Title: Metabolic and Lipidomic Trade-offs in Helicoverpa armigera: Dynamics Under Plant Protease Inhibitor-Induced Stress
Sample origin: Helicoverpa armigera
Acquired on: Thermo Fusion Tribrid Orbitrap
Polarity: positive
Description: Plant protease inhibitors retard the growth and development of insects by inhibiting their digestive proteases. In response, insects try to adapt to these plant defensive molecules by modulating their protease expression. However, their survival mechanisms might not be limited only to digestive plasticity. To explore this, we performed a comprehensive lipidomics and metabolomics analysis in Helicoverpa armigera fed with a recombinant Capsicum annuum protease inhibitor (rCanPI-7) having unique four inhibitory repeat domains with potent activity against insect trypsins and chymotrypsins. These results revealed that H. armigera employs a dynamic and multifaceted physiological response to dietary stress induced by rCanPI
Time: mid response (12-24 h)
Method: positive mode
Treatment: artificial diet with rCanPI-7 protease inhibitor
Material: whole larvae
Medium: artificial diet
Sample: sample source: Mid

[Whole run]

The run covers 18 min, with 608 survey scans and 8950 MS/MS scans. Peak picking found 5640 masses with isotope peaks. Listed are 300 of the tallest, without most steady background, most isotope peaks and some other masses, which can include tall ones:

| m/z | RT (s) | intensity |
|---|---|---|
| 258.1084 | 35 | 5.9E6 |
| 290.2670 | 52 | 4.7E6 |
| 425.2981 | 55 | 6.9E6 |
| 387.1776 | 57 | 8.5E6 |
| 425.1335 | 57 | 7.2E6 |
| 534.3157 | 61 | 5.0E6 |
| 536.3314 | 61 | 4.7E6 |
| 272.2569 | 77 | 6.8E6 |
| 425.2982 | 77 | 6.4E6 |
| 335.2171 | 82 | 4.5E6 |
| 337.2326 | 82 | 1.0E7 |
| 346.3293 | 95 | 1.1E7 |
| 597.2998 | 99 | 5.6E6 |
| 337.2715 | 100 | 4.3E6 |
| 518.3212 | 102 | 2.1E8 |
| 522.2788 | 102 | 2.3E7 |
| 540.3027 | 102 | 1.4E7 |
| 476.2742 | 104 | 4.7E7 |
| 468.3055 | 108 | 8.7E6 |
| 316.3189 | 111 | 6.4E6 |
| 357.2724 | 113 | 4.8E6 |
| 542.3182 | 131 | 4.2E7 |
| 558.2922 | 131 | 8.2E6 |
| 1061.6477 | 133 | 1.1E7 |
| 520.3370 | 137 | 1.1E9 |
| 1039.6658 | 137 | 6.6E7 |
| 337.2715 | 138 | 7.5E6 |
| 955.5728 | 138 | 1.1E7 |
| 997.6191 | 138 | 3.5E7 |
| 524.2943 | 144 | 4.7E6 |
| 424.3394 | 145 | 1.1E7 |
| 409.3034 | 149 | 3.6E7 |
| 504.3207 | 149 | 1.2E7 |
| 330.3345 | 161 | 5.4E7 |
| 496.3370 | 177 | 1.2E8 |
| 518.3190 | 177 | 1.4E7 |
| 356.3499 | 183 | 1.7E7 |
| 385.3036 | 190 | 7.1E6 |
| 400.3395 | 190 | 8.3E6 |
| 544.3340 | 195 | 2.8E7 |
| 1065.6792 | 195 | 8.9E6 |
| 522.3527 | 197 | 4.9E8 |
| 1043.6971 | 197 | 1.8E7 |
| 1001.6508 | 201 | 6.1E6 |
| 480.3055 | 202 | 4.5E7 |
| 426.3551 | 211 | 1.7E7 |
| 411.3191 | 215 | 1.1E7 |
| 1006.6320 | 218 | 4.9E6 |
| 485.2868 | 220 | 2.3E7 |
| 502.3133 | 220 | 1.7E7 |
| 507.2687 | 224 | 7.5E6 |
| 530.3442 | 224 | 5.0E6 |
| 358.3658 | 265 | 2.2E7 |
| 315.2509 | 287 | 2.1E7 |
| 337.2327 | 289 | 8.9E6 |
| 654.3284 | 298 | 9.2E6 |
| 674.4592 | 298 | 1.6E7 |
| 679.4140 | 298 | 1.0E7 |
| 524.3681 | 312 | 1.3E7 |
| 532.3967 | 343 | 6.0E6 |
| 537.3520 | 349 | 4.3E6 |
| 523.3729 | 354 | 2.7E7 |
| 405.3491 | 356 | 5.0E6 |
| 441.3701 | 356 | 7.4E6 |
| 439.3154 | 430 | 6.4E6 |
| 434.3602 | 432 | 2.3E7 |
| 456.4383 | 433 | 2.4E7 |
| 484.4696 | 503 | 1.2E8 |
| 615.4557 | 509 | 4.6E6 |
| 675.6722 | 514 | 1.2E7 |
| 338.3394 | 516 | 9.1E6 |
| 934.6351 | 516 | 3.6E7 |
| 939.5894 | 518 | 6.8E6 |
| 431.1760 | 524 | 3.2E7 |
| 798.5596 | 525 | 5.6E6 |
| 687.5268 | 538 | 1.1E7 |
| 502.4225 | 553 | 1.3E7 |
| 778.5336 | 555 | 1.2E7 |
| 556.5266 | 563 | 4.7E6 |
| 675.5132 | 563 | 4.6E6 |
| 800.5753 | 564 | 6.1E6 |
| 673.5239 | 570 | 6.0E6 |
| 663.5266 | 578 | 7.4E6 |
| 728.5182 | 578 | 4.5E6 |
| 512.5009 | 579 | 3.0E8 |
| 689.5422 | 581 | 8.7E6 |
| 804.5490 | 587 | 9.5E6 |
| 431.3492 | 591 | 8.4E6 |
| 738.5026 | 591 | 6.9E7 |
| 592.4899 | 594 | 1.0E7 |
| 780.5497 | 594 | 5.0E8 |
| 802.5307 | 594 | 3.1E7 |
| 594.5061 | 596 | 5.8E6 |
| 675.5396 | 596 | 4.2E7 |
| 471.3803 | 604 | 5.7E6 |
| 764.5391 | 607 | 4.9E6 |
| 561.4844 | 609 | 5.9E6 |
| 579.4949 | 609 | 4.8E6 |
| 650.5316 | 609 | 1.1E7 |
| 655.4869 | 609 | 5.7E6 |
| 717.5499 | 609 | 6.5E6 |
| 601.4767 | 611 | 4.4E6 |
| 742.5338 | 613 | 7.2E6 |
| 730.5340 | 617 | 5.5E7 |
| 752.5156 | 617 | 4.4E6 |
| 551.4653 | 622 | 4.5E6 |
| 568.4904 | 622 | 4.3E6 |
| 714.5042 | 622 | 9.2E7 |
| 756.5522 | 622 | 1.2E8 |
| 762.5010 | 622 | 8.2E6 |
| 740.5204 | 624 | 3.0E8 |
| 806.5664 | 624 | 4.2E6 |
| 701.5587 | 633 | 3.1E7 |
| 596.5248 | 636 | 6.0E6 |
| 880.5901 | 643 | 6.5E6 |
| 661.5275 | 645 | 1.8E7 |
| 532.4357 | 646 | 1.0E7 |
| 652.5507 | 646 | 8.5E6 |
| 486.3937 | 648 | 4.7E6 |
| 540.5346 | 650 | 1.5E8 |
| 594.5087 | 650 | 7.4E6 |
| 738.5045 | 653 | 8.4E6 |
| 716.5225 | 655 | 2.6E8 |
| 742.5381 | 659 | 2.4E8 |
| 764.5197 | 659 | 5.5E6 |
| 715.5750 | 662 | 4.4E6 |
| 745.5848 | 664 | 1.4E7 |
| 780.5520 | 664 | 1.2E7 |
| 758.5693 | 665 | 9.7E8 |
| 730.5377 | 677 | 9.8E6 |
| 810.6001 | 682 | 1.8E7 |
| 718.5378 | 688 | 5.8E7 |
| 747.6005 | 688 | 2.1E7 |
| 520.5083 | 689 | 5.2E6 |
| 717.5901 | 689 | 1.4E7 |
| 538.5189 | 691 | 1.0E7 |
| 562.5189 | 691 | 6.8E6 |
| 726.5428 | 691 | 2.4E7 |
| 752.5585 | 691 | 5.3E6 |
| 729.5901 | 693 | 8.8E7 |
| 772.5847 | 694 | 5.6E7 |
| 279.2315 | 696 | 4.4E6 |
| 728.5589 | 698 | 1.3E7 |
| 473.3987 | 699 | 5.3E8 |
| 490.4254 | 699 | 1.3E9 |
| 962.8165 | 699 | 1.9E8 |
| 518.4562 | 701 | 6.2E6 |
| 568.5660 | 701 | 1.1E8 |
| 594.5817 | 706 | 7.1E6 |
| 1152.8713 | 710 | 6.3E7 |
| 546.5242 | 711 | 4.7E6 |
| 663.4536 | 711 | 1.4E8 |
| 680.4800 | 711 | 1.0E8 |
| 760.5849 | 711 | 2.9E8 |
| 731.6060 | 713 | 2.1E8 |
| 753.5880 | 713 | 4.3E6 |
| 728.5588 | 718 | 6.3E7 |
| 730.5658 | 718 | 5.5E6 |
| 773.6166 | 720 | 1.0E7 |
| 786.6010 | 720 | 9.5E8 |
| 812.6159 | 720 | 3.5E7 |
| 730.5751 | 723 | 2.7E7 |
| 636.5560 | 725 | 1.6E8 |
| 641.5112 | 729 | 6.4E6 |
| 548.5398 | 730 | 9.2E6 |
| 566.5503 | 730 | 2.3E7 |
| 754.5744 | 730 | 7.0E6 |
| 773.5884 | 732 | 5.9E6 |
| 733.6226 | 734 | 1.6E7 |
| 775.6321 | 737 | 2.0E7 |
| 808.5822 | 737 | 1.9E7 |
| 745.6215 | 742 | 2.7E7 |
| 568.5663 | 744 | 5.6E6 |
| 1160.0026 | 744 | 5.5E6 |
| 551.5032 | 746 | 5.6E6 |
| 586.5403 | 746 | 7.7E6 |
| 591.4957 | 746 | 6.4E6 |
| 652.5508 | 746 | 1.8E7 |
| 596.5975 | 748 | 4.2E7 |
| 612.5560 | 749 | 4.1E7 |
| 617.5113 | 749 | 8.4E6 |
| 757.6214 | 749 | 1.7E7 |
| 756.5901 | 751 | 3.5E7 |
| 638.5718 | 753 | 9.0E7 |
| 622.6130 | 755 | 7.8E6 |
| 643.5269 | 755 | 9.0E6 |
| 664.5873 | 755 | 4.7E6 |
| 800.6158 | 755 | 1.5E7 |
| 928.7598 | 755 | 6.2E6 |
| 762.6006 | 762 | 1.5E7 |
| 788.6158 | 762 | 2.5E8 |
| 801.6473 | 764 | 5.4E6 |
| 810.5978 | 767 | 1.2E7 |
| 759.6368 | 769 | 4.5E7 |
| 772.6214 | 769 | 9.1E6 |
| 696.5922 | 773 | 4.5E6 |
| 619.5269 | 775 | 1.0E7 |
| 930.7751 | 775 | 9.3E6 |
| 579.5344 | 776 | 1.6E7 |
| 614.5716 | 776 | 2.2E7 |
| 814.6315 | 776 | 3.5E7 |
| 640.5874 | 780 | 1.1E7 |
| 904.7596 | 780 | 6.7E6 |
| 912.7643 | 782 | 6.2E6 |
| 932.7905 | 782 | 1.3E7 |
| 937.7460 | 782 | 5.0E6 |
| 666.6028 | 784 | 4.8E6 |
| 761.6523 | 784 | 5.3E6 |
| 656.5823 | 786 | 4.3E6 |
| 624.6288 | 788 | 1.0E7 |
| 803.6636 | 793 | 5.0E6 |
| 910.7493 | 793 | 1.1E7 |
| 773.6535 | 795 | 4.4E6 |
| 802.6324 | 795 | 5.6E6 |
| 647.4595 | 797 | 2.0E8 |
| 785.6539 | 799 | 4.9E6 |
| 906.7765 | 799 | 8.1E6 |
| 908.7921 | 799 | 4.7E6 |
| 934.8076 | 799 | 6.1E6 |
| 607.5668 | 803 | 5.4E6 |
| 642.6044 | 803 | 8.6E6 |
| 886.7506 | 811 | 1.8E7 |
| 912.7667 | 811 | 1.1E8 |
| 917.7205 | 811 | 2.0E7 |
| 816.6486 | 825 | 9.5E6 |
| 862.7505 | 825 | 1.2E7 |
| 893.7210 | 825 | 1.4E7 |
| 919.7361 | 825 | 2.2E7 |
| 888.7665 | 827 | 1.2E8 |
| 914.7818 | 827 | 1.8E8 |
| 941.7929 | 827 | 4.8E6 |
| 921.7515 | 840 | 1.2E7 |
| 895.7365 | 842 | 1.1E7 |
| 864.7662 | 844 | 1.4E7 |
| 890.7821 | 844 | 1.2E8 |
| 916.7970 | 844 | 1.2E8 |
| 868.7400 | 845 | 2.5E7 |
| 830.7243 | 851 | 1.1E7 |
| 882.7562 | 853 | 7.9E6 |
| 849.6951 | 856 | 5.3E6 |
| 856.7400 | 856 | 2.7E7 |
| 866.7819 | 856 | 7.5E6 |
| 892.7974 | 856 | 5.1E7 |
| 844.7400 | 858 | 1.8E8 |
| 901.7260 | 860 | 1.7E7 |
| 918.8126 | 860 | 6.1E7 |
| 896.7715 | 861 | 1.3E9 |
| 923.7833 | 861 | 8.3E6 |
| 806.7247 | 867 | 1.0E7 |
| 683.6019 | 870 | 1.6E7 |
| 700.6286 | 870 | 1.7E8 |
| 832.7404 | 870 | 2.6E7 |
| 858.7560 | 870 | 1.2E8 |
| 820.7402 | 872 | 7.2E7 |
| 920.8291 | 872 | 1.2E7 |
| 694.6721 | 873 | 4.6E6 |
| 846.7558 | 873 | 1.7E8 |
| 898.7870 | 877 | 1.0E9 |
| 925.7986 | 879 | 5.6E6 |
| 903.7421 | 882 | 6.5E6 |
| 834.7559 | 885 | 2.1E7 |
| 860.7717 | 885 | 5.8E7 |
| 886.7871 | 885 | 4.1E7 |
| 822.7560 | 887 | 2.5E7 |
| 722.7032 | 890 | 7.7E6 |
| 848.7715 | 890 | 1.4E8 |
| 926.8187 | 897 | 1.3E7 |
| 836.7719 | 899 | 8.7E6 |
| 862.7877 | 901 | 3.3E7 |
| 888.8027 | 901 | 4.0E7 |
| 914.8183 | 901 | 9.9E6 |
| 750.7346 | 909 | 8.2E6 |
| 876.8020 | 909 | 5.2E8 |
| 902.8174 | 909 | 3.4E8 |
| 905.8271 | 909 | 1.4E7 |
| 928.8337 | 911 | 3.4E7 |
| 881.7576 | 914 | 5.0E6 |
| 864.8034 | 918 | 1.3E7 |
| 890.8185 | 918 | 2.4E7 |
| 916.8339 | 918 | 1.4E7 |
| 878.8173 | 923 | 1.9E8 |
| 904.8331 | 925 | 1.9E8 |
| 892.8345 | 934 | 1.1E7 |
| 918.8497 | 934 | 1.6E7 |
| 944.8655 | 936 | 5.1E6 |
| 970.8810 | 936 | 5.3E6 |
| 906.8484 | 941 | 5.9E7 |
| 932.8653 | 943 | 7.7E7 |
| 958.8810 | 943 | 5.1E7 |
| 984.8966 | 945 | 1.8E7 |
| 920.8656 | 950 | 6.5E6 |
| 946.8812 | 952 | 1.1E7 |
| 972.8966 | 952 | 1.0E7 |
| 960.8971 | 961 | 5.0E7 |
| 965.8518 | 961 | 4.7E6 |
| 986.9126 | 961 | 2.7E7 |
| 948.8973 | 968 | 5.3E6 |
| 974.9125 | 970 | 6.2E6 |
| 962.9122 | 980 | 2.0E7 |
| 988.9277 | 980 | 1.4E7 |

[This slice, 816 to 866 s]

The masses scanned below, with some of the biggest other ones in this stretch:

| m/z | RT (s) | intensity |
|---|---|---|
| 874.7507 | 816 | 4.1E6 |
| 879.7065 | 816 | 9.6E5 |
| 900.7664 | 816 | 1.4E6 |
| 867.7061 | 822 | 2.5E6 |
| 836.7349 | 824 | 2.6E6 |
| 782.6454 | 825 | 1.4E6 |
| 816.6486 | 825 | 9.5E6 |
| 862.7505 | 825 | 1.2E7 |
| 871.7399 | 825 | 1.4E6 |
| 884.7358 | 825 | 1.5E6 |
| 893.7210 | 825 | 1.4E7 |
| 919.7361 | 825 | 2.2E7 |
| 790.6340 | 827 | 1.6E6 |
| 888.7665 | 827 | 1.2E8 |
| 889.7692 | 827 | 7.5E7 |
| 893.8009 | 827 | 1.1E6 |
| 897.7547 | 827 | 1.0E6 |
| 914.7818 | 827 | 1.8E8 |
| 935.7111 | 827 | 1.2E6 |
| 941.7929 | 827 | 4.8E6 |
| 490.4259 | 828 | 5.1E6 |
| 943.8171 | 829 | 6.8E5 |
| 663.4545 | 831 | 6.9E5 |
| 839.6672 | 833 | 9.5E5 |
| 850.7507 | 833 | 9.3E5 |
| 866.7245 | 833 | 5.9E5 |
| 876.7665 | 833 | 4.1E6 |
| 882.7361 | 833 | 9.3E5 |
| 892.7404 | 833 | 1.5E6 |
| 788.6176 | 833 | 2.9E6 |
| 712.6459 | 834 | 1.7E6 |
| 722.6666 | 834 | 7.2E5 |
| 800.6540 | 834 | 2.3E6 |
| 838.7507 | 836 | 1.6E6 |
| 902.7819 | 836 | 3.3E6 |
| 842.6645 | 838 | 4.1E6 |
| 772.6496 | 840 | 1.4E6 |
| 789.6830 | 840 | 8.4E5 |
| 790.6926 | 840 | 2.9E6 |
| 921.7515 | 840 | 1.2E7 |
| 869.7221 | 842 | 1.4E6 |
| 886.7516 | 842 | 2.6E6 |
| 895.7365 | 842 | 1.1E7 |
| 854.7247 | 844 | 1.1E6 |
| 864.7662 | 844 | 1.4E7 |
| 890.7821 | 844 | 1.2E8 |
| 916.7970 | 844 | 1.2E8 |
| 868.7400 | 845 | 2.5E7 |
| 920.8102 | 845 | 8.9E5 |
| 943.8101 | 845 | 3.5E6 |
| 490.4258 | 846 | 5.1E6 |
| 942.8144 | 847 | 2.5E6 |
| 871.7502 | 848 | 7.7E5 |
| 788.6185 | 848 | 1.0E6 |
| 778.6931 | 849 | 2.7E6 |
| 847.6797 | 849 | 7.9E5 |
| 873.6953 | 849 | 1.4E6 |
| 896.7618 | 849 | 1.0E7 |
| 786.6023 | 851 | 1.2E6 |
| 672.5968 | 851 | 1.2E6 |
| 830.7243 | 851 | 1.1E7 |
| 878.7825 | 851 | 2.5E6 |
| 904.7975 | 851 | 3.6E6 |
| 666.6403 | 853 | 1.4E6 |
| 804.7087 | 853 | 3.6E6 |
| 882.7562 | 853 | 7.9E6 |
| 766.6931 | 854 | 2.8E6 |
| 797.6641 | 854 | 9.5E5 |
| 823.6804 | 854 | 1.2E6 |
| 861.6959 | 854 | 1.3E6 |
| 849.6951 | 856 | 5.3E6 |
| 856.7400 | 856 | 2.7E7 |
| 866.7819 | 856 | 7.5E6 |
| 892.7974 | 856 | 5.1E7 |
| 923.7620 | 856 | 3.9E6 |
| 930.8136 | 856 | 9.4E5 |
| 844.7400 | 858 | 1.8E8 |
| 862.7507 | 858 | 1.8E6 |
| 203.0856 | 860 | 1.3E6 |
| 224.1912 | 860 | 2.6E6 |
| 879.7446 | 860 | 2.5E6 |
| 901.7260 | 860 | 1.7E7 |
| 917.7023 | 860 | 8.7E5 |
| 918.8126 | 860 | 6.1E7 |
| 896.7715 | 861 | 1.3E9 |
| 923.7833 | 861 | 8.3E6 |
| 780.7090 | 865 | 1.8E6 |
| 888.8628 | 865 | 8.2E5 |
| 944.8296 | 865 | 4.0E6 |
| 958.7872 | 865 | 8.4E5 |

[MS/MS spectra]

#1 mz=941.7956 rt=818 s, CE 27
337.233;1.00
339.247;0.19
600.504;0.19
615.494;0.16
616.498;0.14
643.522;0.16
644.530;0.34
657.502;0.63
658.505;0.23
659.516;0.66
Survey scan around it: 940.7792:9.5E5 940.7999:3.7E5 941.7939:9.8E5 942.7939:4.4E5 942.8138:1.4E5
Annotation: Tentative composition C58H105N2O7+. This ion alone may not settle the call.
Peak formulas, by exact mass:
  339.247 C15H35N2O6+
  657.502 C41H69O6+
  659.516 C41H71O6+

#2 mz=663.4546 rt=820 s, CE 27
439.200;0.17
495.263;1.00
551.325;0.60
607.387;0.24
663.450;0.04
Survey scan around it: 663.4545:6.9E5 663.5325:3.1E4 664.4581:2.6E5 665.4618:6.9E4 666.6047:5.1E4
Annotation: [M+H]+ of C42H63O4P; probably Tris(2,4-di-tert-butylphenyl)phosphate, CC(C)(C)c1ccc(OP(=O)(Oc2ccc(C(C)(C)C)cc2C(C)(C)C)Oc2ccc(C(C)(C)C)cc2C(C)(C)C)c(C(C)(C)C)c1 or a near isomer.
Peak formulas, by exact mass:
  439.200 C26H32O4P+
  495.263 C30H40O4P+
  551.325 C34H48O4P+
  607.387 C38H56O4P+ (C4H8 lost)
  663.450 precursor
Chance of each structure for C42H63O4P [M+H]+:
  Tris(2,4-di-tert-butylphenyl)phosphate, CC(C)(C)c1ccc(OP(=O)(Oc2ccc(C(C)(C)C)cc2C(C)(C)C)Oc2ccc(C(C)(C)C)cc2C(C)(C)C)c(C(C)(C)C)c1 (0.40)
  tris(3,5-ditert-butylphenyl) phosphate, CC(C)(C)c1cc(OP(=O)(Oc2cc(C(C)(C)C)cc(C(C)(C)C)c2)Oc2cc(C(C)(C)C)cc(C(C)(C)C)c2)cc(C(C)(C)C)c1 (0.04)
  not listed (0.56)

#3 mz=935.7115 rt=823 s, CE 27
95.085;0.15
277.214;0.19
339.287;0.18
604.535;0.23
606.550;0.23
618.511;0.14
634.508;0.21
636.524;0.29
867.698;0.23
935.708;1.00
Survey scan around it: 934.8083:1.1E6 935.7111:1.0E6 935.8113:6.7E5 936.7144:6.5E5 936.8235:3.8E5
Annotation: Tentative composition C57H100KO7+.
Peak formulas, by exact mass:
  95.085 C7H11+
  277.214 C18H29O2+
  339.287 C21H39O3+
  935.708 precursor

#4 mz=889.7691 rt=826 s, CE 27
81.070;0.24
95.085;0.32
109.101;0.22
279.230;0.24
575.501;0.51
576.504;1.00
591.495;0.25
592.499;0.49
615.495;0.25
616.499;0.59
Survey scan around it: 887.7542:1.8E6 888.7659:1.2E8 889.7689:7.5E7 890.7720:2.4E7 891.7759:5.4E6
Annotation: Tentative composition C55H102NO7+.

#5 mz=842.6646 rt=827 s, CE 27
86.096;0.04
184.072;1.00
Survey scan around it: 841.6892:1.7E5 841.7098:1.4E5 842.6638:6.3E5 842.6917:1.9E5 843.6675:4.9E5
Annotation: Ion C48H93NO8P+, likely [M+H]+ of C48H92NO8P; structure open. Likely class: Glycerophospholipids.
Peak formulas, by exact mass:
  184.072 C5H15NO4P+

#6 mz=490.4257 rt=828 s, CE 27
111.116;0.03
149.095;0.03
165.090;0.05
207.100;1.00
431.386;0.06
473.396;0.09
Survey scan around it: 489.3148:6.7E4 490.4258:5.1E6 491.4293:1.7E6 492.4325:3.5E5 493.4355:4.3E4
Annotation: alpha-TOCHOPHERYL ACETATE, CC(=O)Oc1c(C)c(C)c2c(c1C)CCC(C)(CCCC(C)CCCC(C)CCCC(C)C)O2 or a close isomer (C31H52O3, [M+NH4]+). Likely class: Prenol lipids.
Peak formulas, by exact mass:
  165.090 C10H13O2+
  207.100 C12H15O3+
  431.386 C29H51O2+ (C2H5NO lost)
  473.396 C31H53O3+ (NH3 lost)
Chance of each structure for C31H52O3 [M+NH4]+:
  alpha-TOCHOPHERYL ACETATE, CC(=O)Oc1c(C)c(C)c2c(c1C)CCC(C)(CCCC(C)CCCC(C)CCCC(C)C)O2 (0.39)
  CCCCCCCCCCCCCCCCC1(C)CCc2c(C)c(OC(C)=O)c(C)c(C)c2O1 (0.05)
  CC(=O)Oc1c(C)c(C)c2c(c1C)CCC(C)(CCCCC(C)CCCC(C)CCC(C)C)O2 (0.04)
  CCC(C)CCCC(C)CCCC(C)CCC1(C)CCc2c(C)c(OC(C)=O)c(C)c(C)c2O1 (0.03)
  CCC(CCCC(C)CCCC(C)C)CCC1(C)CCc2c(C)c(OC(C)=O)c(C)c(C)c2O1 (0.03)
  not listed (0.46)

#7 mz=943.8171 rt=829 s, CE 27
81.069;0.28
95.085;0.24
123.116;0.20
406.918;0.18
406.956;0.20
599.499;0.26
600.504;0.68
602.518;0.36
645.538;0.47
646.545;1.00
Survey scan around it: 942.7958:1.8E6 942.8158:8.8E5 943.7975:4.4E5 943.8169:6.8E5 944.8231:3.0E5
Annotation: Tentative composition C59H108NO7+. The selected precursor is its M+1 isotope peak.

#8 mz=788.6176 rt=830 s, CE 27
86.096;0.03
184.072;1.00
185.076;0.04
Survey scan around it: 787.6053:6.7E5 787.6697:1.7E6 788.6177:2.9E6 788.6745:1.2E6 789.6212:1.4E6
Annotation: Ion C44H87NO8P+, likely [M+H]+ of C44H86NO8P; structure open. Likely class: Glycerophospholipids.
Peak formulas, by exact mass:
  184.072 C5H15NO4P+

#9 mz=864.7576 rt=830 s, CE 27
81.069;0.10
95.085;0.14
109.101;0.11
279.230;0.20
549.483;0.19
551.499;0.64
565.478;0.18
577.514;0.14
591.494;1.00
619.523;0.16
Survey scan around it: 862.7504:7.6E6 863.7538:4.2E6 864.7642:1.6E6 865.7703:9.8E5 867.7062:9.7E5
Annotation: Tentative composition C53H102NO7+.
Peak formulas, by exact mass:
  81.069 C6H9+
  95.085 C7H11+
  109.101 C8H13+
  279.230 C18H31O2+
  549.483 C35H65O4+
  551.499 C35H67O4+
  565.478 C35H65O5+
  577.514 C37H69O4+
  591.494 C37H67O5+
  619.523 C39H71O5+

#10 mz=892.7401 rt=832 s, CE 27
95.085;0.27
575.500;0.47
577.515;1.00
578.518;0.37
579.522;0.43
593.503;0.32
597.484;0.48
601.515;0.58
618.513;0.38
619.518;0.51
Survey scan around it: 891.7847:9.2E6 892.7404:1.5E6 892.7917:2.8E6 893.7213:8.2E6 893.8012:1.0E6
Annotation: The ion is C57H98NO6+.
Peak formulas, by exact mass:
  95.085 C7H11+
  575.500 C37H67O4+
  577.515 C37H69O4+
  597.484 C39H65O4+
  601.515 C39H69O4+

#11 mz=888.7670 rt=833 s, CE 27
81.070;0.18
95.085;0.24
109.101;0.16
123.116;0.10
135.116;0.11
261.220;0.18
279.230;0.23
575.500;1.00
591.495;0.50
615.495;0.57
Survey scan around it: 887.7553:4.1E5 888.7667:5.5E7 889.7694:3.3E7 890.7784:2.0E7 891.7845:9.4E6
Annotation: Tentative composition C55H102NO7+.
Peak formulas, by exact mass:
  81.070 C6H9+
  95.085 C7H11+
  109.101 C8H13+
  123.116 C9H15+
  135.116 C10H15+
  261.220 C18H29O+
  279.230 C18H31O2+
  575.500 C37H67O4+
  591.495 C37H67O5+
  615.495 C39H67O5+

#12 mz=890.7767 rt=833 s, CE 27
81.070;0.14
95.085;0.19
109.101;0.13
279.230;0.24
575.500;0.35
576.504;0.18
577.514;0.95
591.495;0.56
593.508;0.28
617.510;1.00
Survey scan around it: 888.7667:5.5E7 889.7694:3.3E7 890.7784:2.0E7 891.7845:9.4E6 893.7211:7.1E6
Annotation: Tentative composition C55H104NO7+.
Peak formulas, by exact mass:
  81.070 C6H9+
  95.085 C7H11+
  109.101 C8H13+
  279.230 C18H31O2+
  575.500 C37H67O4+
  577.514 C37H69O4+
  591.495 C37H67O5+
  593.508 C37H69O5+
  617.510 C39H69O5+

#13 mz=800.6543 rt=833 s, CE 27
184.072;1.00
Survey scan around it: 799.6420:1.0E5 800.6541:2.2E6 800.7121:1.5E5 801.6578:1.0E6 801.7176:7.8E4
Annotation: Probably PC O-38:2, C46H90NO7P, as [M+H]+.
Peak formulas, by exact mass:
  184.072 C5H15NO4P+

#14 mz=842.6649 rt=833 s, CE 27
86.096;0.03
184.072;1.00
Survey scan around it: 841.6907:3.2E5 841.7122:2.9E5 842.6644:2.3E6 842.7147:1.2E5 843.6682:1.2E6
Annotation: Ion C48H93NO8P+, likely [M+H]+ of C48H92NO8P; structure open.
Peak formulas, by exact mass:
  184.072 C5H15NO4P+

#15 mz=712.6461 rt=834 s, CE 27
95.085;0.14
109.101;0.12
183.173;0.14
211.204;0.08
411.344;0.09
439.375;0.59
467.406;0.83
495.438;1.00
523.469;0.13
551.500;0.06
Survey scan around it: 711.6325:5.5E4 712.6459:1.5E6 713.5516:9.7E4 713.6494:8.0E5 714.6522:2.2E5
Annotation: Ion C43H86NO6+, likely [M+NH4]+ of C43H82O6; structure open.
Peak formulas, by exact mass:
  95.085 C7H11+
  109.101 C8H13+
  183.173 C12H23O+
  211.204 C14H27O+
  411.344 C25H47O4+
  439.375 C27H51O4+
  467.406 C29H55O4+
  495.438 C31H59O4+
  523.469 C33H63O4+
  551.500 C35H67O4+

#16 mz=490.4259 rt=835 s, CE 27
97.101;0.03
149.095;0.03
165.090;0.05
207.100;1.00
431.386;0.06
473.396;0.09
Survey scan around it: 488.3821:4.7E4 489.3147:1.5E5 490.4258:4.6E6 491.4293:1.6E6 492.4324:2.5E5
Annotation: alpha-TOCHOPHERYL ACETATE, CC(=O)Oc1c(C)c(C)c2c(c1C)CCC(C)(CCCC(C)CCCC(C)CCCC(C)C)O2 or a close isomer (C31H52O3, [M+NH4]+).
Peak formulas, by exact mass:
  165.090 C10H13O2+
  207.100 C12H15O3+
  431.386 C29H51O2+ (C2H5NO lost)
  473.396 C31H53O3+ (NH3 lost)
Chance of each structure for C31H52O3 [M+NH4]+:
  alpha-TOCHOPHERYL ACETATE, CC(=O)Oc1c(C)c(C)c2c(c1C)CCC(C)(CCCC(C)CCCC(C)CCCC(C)C)O2 (0.39)
  CCCCCCCCCCCCCCCCC1(C)CCc2c(C)c(OC(C)=O)c(C)c(C)c2O1 (0.05)
  CC(=O)Oc1c(C)c(C)c2c(c1C)CCC(C)(CCCCC(C)CCCC(C)CCC(C)C)O2 (0.04)
  CCC(C)CCCC(C)CCCC(C)CCC1(C)CCc2c(C)c(OC(C)=O)c(C)c(C)c2O1 (0.03)
  CCC(CCCC(C)CCCC(C)C)CCC1(C)CCc2c(C)c(OC(C)=O)c(C)c(C)c2O1 (0.03)
  not listed (0.46)

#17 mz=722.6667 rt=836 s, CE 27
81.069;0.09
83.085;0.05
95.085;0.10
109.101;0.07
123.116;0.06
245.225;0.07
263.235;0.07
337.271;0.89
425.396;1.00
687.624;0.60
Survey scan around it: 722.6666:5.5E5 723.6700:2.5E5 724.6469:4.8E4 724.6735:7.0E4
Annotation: Ion C45H88NO5+, likely [M+NH4]+ of C45H84O5; structure open.
Peak formulas, by exact mass:
  81.069 C6H9+
  83.085 C6H11+
  95.085 C7H11+
  109.101 C8H13+
  123.116 C9H15+
  245.225 C18H29+
  263.235 C18H31O+
  337.271 C21H37O3+
  425.396 C27H53O3+
  687.624 C45H83O4+ (H2O + NH3 lost)

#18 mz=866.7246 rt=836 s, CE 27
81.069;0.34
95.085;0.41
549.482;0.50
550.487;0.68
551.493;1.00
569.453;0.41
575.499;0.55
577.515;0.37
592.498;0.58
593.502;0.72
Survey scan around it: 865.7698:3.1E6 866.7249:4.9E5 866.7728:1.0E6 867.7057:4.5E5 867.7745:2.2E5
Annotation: The ion is C55H96NO6+.
Peak formulas, by exact mass:
  81.069 C6H9+
  95.085 C7H11+
  549.482 C35H65O4+
  569.453 C37H61O4+
  575.499 C37H67O4+
  577.515 C37H69O4+

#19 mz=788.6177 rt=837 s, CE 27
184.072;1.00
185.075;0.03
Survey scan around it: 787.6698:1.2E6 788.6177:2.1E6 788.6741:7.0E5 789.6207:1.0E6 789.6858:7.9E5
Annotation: Ion C44H87NO8P+, likely [M+H]+ of C44H86NO8P; structure open.
Peak formulas, by exact mass:
  184.072 C5H15NO4P+

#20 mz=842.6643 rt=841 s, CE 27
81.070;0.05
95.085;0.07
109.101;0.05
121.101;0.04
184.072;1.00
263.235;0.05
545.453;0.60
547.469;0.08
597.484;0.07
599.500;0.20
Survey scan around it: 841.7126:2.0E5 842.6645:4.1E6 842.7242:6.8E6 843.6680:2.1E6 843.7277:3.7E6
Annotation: Ion C48H93NO8P+, likely [M+H]+ of C48H92NO8P; structure open.
Peak formulas, by exact mass:
  81.070 C6H9+
  95.085 C7H11+
  109.101 C8H13+
  121.101 C9H13+
  184.072 C5H15NO4P+
  263.235 C18H31O+
  545.453 C35H61O4+
  547.469 C35H63O4+
  597.484 C32H70O7P+

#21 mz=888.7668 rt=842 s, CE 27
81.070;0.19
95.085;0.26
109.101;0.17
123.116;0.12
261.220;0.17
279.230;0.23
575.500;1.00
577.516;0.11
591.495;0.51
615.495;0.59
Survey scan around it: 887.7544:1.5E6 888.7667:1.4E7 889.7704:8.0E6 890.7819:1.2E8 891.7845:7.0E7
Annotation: Tentative composition C55H102NO7+.
Peak formulas, by exact mass:
  81.070 C6H9+
  95.085 C7H11+
  109.101 C8H13+
  123.116 C9H15+
  261.220 C18H29O+
  279.230 C18H31O2+
  575.500 C37H67O4+
  577.516 C37H69O4+
  591.495 C37H67O5+
  615.495 C39H67O5+

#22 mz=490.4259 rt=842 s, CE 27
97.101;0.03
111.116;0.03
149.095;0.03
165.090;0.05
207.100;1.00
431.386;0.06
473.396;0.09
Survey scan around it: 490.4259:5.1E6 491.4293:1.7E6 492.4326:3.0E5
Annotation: alpha-TOCHOPHERYL ACETATE, CC(=O)Oc1c(C)c(C)c2c(c1C)CCC(C)(CCCC(C)CCCC(C)CCCC(C)C)O2 or a close isomer (C31H52O3, [M+NH4]+).
Peak formulas, by exact mass:
  165.090 C10H13O2+
  207.100 C12H15O3+
  431.386 C29H51O2+ (C2H5NO lost)
  473.396 C31H53O3+ (NH3 lost)
Chance of each structure for C31H52O3 [M+NH4]+:
  alpha-TOCHOPHERYL ACETATE, CC(=O)Oc1c(C)c(C)c2c(c1C)CCC(C)(CCCC(C)CCCC(C)CCCC(C)C)O2 (0.39)
  CCCCCCCCCCCCCCCCC1(C)CCc2c(C)c(OC(C)=O)c(C)c(C)c2O1 (0.05)
  CC(=O)Oc1c(C)c(C)c2c(c1C)CCC(C)(CCCCC(C)CCCC(C)CCC(C)C)O2 (0.04)
  CCC(C)CCCC(C)CCCC(C)CCC1(C)CCc2c(C)c(OC(C)=O)c(C)c(C)c2O1 (0.03)
  CCC(CCCC(C)CCCC(C)C)CCC1(C)CCc2c(C)c(OC(C)=O)c(C)c(C)c2O1 (0.03)
  not listed (0.46)

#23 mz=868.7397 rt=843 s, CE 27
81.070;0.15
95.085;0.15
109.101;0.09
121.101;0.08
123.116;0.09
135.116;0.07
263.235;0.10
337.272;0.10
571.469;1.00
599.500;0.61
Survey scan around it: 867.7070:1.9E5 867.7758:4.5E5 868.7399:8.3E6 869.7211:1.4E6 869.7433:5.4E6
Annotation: Tentative composition C55H98NO6+.
Peak formulas, by exact mass:
  81.070 C6H9+
  95.085 C7H11+
  109.101 C8H13+
  121.101 C9H13+
  123.116 C9H15+
  135.116 C10H15+
  263.235 C18H31O+
  337.272 C21H37O3+
  571.469 C37H63O4+
  599.500 C39H67O4+

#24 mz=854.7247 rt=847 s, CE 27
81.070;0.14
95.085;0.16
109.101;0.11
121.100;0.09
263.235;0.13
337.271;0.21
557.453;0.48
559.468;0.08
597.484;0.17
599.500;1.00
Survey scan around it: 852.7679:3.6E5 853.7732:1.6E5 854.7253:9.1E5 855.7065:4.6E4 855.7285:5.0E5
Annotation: Tentative composition C54H96NO6+.
Peak formulas, by exact mass:
  81.070 C6H9+
  95.085 C7H11+
  109.101 C8H13+
  121.100 C9H13+
  263.235 C18H31O+
  337.271 C21H37O3+
  557.453 C36H61O4+
  559.468 C36H63O4+
  597.484 C39H65O4+
  599.500 C39H67O4+

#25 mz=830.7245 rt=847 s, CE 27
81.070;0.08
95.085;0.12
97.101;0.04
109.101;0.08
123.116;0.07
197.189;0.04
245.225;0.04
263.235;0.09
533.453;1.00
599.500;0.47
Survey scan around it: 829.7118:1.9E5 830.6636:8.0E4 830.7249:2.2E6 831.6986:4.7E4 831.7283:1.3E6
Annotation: Tentative composition C52H96NO6+.
Peak formulas, by exact mass:
  81.070 C6H9+
  95.085 C7H11+
  109.101 C8H13+
  123.116 C9H15+
  263.235 C18H31O+
  533.453 C34H61O4+
  599.500 C39H67O4+

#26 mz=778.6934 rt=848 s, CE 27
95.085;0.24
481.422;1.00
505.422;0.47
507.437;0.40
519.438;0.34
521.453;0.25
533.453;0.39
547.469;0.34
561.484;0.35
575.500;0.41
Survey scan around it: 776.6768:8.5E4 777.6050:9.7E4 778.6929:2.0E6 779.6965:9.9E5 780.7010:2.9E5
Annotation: Tentative composition C48H92NO6+.
Peak formulas, by exact mass:
  95.085 C7H11+
  481.422 C30H57O4+
  505.422 C32H57O4+
  507.437 C32H59O4+
  519.438 C33H59O4+
  521.453 C33H61O4+
  533.453 C34H61O4+
  547.469 C35H63O4+
  561.484 C36H65O4+
  575.500 C37H67O4+

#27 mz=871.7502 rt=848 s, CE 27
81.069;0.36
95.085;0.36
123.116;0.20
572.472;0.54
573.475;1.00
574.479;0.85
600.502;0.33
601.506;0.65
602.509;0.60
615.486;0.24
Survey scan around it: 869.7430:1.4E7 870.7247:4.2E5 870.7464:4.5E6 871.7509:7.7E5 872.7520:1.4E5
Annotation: The ion is C54H99N2O6+. This ion alone may not settle the call.
Peak formulas, by exact mass:
  81.069 C6H9+
  95.085 C7H11+
  123.116 C9H15+
  573.475 C32H65N2O6+
  574.479 C36H64NO4+
  601.506 C34H69N2O6+
  602.509 C38H68NO4+

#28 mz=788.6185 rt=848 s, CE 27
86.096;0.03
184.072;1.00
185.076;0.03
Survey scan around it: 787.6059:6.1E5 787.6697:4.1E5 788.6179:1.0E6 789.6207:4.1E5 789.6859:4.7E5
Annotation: Ion C44H87NO8P+, likely [M+H]+ of C44H86NO8P; structure open.
Peak formulas, by exact mass:
  184.072 C5H15NO4P+

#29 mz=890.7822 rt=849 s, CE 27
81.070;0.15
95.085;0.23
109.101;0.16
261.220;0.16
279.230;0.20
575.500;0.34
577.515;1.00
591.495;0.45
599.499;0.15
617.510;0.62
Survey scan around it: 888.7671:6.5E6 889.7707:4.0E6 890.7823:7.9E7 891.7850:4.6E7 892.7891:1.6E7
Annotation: Tentative composition C55H104NO7+.
Peak formulas, by exact mass:
  81.070 C6H9+
  95.085 C7H11+
  109.101 C8H13+
  261.220 C18H29O+
  279.230 C18H31O2+
  575.500 C37H67O4+
  577.515 C37H69O4+
  591.495 C37H67O5+
  617.510 C39H69O5+

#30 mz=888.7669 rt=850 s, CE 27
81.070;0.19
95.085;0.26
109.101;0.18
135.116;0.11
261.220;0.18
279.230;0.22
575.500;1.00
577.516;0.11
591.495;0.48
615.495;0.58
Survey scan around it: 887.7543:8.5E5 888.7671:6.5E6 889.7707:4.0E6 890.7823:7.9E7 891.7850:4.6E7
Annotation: Tentative composition C55H102NO7+.
Peak formulas, by exact mass:
  81.070 C6H9+
  95.085 C7H11+
  109.101 C8H13+
  135.116 C10H15+
  261.220 C18H29O+
  279.230 C18H31O2+
  575.500 C37H67O4+
  577.516 C37H69O4+
  591.495 C37H67O5+
  615.495 C39H67O5+

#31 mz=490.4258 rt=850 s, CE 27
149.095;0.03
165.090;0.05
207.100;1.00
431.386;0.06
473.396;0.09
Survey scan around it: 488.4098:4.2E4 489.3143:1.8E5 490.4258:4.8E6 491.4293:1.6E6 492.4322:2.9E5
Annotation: alpha-TOCHOPHERYL ACETATE, CC(=O)Oc1c(C)c(C)c2c(c1C)CCC(C)(CCCC(C)CCCC(C)CCCC(C)C)O2 or a close isomer (C31H52O3, [M+NH4]+).
Peak formulas, by exact mass:
  165.090 C10H13O2+
  207.100 C12H15O3+
  431.386 C29H51O2+ (C2H5NO lost)
  473.396 C31H53O3+ (NH3 lost)
Chance of each structure for C31H52O3 [M+NH4]+:
  alpha-TOCHOPHERYL ACETATE, CC(=O)Oc1c(C)c(C)c2c(c1C)CCC(C)(CCCC(C)CCCC(C)CCCC(C)C)O2 (0.39)
  CCCCCCCCCCCCCCCCC1(C)CCc2c(C)c(OC(C)=O)c(C)c(C)c2O1 (0.05)
  CC(=O)Oc1c(C)c(C)c2c(c1C)CCC(C)(CCCCC(C)CCCC(C)CCC(C)C)O2 (0.04)
  CCC(C)CCCC(C)CCCC(C)CCC1(C)CCc2c(C)c(OC(C)=O)c(C)c(C)c2O1 (0.03)
  CCC(CCCC(C)CCCC(C)C)CCC1(C)CCc2c(C)c(OC(C)=O)c(C)c(C)c2O1 (0.03)
  not listed (0.46)

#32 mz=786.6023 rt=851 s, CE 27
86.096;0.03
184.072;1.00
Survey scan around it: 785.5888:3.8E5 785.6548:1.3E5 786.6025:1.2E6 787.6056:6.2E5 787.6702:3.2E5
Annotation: The ion is C44H85NO8P+.
Peak formulas, by exact mass:
  184.072 C5H15NO4P+

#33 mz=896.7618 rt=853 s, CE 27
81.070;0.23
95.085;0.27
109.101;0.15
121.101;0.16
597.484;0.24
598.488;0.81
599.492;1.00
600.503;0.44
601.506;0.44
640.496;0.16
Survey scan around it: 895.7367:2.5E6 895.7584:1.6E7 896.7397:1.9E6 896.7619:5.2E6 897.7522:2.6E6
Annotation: Tentative composition C57H102NO6+. This scan alone may not settle the call.
Peak formulas, by exact mass:
  81.070 C6H9+
  95.085 C7H11+
  109.101 C8H13+
  121.101 C9H13+
  597.484 C39H65O4+
  640.496 C40H66NO5+

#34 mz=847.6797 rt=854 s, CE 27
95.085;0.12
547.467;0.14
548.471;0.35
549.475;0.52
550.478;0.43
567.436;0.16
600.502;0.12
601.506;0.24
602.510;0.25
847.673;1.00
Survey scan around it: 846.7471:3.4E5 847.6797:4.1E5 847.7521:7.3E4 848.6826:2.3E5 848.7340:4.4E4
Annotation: The ion is C53H92NaO6+. Likely class: Glycerolipids. This scan alone may not settle the call.
Peak formulas, by exact mass:
  95.085 C7H11+
  847.673 precursor

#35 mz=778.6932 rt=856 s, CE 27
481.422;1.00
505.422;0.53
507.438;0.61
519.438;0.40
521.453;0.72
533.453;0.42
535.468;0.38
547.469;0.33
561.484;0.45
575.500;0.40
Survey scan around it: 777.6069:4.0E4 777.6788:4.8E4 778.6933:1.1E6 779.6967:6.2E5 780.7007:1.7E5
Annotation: Ion C48H92NO6+, likely [M+NH4]+ of C48H88O6; structure open.
Peak formulas, by exact mass:
  481.422 C30H57O4+
  505.422 C32H57O4+
  507.438 C32H59O4+
  519.438 C33H59O4+
  521.453 C33H61O4+
  533.453 C34H61O4+
  535.468 C34H63O4+
  547.469 C35H63O4+
  561.484 C36H65O4+
  575.500 C37H67O4+

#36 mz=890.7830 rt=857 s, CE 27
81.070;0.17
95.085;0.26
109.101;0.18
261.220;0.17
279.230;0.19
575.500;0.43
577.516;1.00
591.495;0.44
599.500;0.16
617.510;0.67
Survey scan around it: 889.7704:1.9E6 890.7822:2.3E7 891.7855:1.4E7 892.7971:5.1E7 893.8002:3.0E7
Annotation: Tentative composition C55H104NO7+.
Peak formulas, by exact mass:
  81.070 C6H9+
  95.085 C7H11+
  109.101 C8H13+
  261.220 C18H29O+
  279.230 C18H31O2+
  575.500 C37H67O4+
  577.516 C37H69O4+
  591.495 C37H67O5+
  617.510 C39H69O5+

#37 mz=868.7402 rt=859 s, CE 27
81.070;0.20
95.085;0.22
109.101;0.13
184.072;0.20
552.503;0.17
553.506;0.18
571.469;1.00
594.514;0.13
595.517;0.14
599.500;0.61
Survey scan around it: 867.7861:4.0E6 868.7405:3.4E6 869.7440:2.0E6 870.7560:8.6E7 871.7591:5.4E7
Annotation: Ion C55H98NO6+, likely [M+NH4]+ of C55H94O6; structure open.
Peak formulas, by exact mass:
  81.070 C6H9+
  95.085 C7H11+
  109.101 C8H13+
  571.469 C37H63O4+
  599.500 C39H67O4+

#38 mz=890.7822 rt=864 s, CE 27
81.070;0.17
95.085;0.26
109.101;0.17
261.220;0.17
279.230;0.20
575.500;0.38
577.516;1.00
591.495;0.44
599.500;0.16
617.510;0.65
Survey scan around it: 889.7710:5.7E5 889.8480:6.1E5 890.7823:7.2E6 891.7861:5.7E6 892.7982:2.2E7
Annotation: Tentative composition C55H104NO7+.
Peak formulas, by exact mass:
  81.070 C6H9+
  95.085 C7H11+
  109.101 C8H13+
  261.220 C18H29O+
  279.230 C18H31O2+
  575.500 C37H67O4+
  577.516 C37H69O4+
  591.495 C37H67O5+
  617.510 C39H69O5+

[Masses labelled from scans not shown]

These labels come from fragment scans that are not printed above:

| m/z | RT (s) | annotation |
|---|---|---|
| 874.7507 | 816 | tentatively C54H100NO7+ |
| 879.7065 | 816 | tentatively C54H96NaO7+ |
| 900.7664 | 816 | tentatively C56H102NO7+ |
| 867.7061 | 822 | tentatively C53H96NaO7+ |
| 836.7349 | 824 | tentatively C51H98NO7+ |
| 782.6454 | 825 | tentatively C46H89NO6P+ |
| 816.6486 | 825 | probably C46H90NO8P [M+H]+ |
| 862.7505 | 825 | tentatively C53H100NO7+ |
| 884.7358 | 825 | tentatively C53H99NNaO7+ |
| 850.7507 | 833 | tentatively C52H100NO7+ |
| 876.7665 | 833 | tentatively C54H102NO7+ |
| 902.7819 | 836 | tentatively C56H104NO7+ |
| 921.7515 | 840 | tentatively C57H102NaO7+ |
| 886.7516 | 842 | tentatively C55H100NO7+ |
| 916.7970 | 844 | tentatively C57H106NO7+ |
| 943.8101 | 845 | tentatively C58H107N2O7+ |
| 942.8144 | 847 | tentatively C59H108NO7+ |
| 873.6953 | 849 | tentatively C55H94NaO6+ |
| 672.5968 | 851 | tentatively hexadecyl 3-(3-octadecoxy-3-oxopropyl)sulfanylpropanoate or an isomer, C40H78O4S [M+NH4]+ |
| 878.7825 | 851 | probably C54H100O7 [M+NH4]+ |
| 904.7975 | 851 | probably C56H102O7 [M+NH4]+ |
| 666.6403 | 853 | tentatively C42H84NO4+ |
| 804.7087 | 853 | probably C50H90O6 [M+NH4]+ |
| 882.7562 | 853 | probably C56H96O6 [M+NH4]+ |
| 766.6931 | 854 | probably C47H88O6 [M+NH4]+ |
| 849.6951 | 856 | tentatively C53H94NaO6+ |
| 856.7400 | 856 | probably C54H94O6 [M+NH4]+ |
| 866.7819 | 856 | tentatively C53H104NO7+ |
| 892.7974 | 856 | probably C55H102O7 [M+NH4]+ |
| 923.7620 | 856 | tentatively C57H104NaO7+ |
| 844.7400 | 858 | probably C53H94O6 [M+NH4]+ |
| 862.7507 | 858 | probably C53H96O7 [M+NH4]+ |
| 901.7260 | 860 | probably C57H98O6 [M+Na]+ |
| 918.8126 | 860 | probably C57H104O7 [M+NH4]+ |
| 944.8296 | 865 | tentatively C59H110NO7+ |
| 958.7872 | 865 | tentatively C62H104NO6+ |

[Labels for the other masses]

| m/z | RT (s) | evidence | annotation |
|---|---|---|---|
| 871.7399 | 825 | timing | probably [M+H]+ of the molecule that gives 888.7665 (tentatively C55H98O7) |
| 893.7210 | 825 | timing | probably [M+Na]+ of the molecule that gives 888.7665 (tentatively C55H98O7) |
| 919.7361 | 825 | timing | probably [M+Na]+ of the molecule that gives 935.7111 (tentatively C57H100O7) |
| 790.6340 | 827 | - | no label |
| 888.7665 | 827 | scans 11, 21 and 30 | tentatively C55H102NO7+, which with 871.7399 and 893.7210 fits [M+NH4]+ of C55H98O7 |
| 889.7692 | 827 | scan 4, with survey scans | probably an isotope peak of 888.7665 |
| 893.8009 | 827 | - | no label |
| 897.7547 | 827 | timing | probably [M+H]+ of the molecule that gives 935.7111 (tentatively C57H100O7) |
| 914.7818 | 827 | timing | probably [M+NH4]+ of the molecule that gives 935.7111 (tentatively C57H100O7) |
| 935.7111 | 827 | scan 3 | tentatively C57H100KO7+, which with 897.7547, 919.7361 and 914.7818 fits [M+K]+ of C57H100O7 |
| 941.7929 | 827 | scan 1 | tentatively C58H105N2O7+ |
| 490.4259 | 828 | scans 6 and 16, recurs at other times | alpha-TOCHOPHERYL ACETATE or an isomer, C31H52O3 [M+NH4]+ (perhaps background, or a peak's tail) |
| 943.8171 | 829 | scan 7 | perhaps an isotope peak of C59H108NO7+ |
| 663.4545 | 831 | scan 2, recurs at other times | likely Tris(2,4-di-tert-butylphenyl)phosphate or an isomer, C42H63O4P [M+H]+, usually a lab contaminant (perhaps background, or a peak's tail) |
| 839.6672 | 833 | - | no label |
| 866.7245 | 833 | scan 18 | C55H96NO6+ |
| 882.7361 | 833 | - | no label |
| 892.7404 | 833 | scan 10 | C57H98NO6+ |
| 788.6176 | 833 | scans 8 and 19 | probably C44H86NO8P [M+H]+ |
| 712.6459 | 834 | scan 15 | probably C43H82O6 [M+NH4]+ |
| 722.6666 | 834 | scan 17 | probably C45H84O5 [M+NH4]+ |
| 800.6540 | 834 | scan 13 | likely PC O-38:2, C46H90NO7P [M+H]+ |
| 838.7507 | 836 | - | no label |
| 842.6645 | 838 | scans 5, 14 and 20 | probably C48H92NO8P [M+H]+ |
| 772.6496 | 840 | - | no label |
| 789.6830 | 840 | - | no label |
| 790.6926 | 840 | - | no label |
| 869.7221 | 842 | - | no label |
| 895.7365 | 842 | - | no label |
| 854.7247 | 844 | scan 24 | tentatively C54H96NO6+ |
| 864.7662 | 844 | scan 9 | tentatively C53H102NO7+ |
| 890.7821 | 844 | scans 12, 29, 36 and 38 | tentatively C55H104NO7+ |
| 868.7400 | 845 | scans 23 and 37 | probably C55H94O6 [M+NH4]+ |
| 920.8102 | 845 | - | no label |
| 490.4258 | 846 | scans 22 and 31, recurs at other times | alpha-TOCHOPHERYL ACETATE or an isomer, C31H52O3 [M+NH4]+ (perhaps background, or a peak's tail) |
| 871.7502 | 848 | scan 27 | probably C54H99N2O6+ |
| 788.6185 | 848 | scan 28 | probably C44H86NO8P [M+H]+ |
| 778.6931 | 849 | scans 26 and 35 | probably C48H88O6 [M+NH4]+ |
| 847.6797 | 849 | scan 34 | probably C53H92NaO6+ |
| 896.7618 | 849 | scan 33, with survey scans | probably an isotope peak of 894.7549, and not the ion that its scan alone suggests |
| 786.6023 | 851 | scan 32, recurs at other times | C44H85NO8P+ (perhaps background, or a peak's tail) |
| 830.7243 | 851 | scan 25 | tentatively C52H96NO6+ |
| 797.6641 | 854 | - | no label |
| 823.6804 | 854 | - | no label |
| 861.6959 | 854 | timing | probably [M+Na]+ of the molecule that gives 856.7400 (C54H94O6) |
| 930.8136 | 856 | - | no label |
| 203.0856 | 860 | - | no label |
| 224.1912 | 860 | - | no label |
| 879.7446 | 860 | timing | probably [M+H]+ of the molecule that gives 901.7260 (C57H98O6) |
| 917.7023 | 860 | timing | probably [M+K]+ of the molecule that gives 901.7260 (C57H98O6) |
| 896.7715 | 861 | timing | probably [M+NH4]+ of the molecule that gives 901.7260 (C57H98O6) |
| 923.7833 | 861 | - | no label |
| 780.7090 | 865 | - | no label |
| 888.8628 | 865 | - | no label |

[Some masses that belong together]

- At 827 s, 3 masses probably come from one molecule, C55H98O7: 888.7665 [M+NH4]+, 871.7399 [M+H]+ and 893.7210 [M+Na]+.
- At 827 s, 4 masses probably come from one molecule, C57H100O7: 935.7111 [M+K]+, 897.7547 [M+H]+, 919.7361 [M+Na]+ and 914.7818 [M+NH4]+.
- At 856 s, 2 masses probably come from one molecule, C54H94O6: 856.7400 [M+NH4]+ and 861.6959 [M+Na]+.
- At 860 s, 4 masses probably come from one molecule, C57H98O6: 901.7260 [M+Na]+, 879.7446 [M+H]+, 896.7715 [M+NH4]+ and 917.7023 [M+K]+.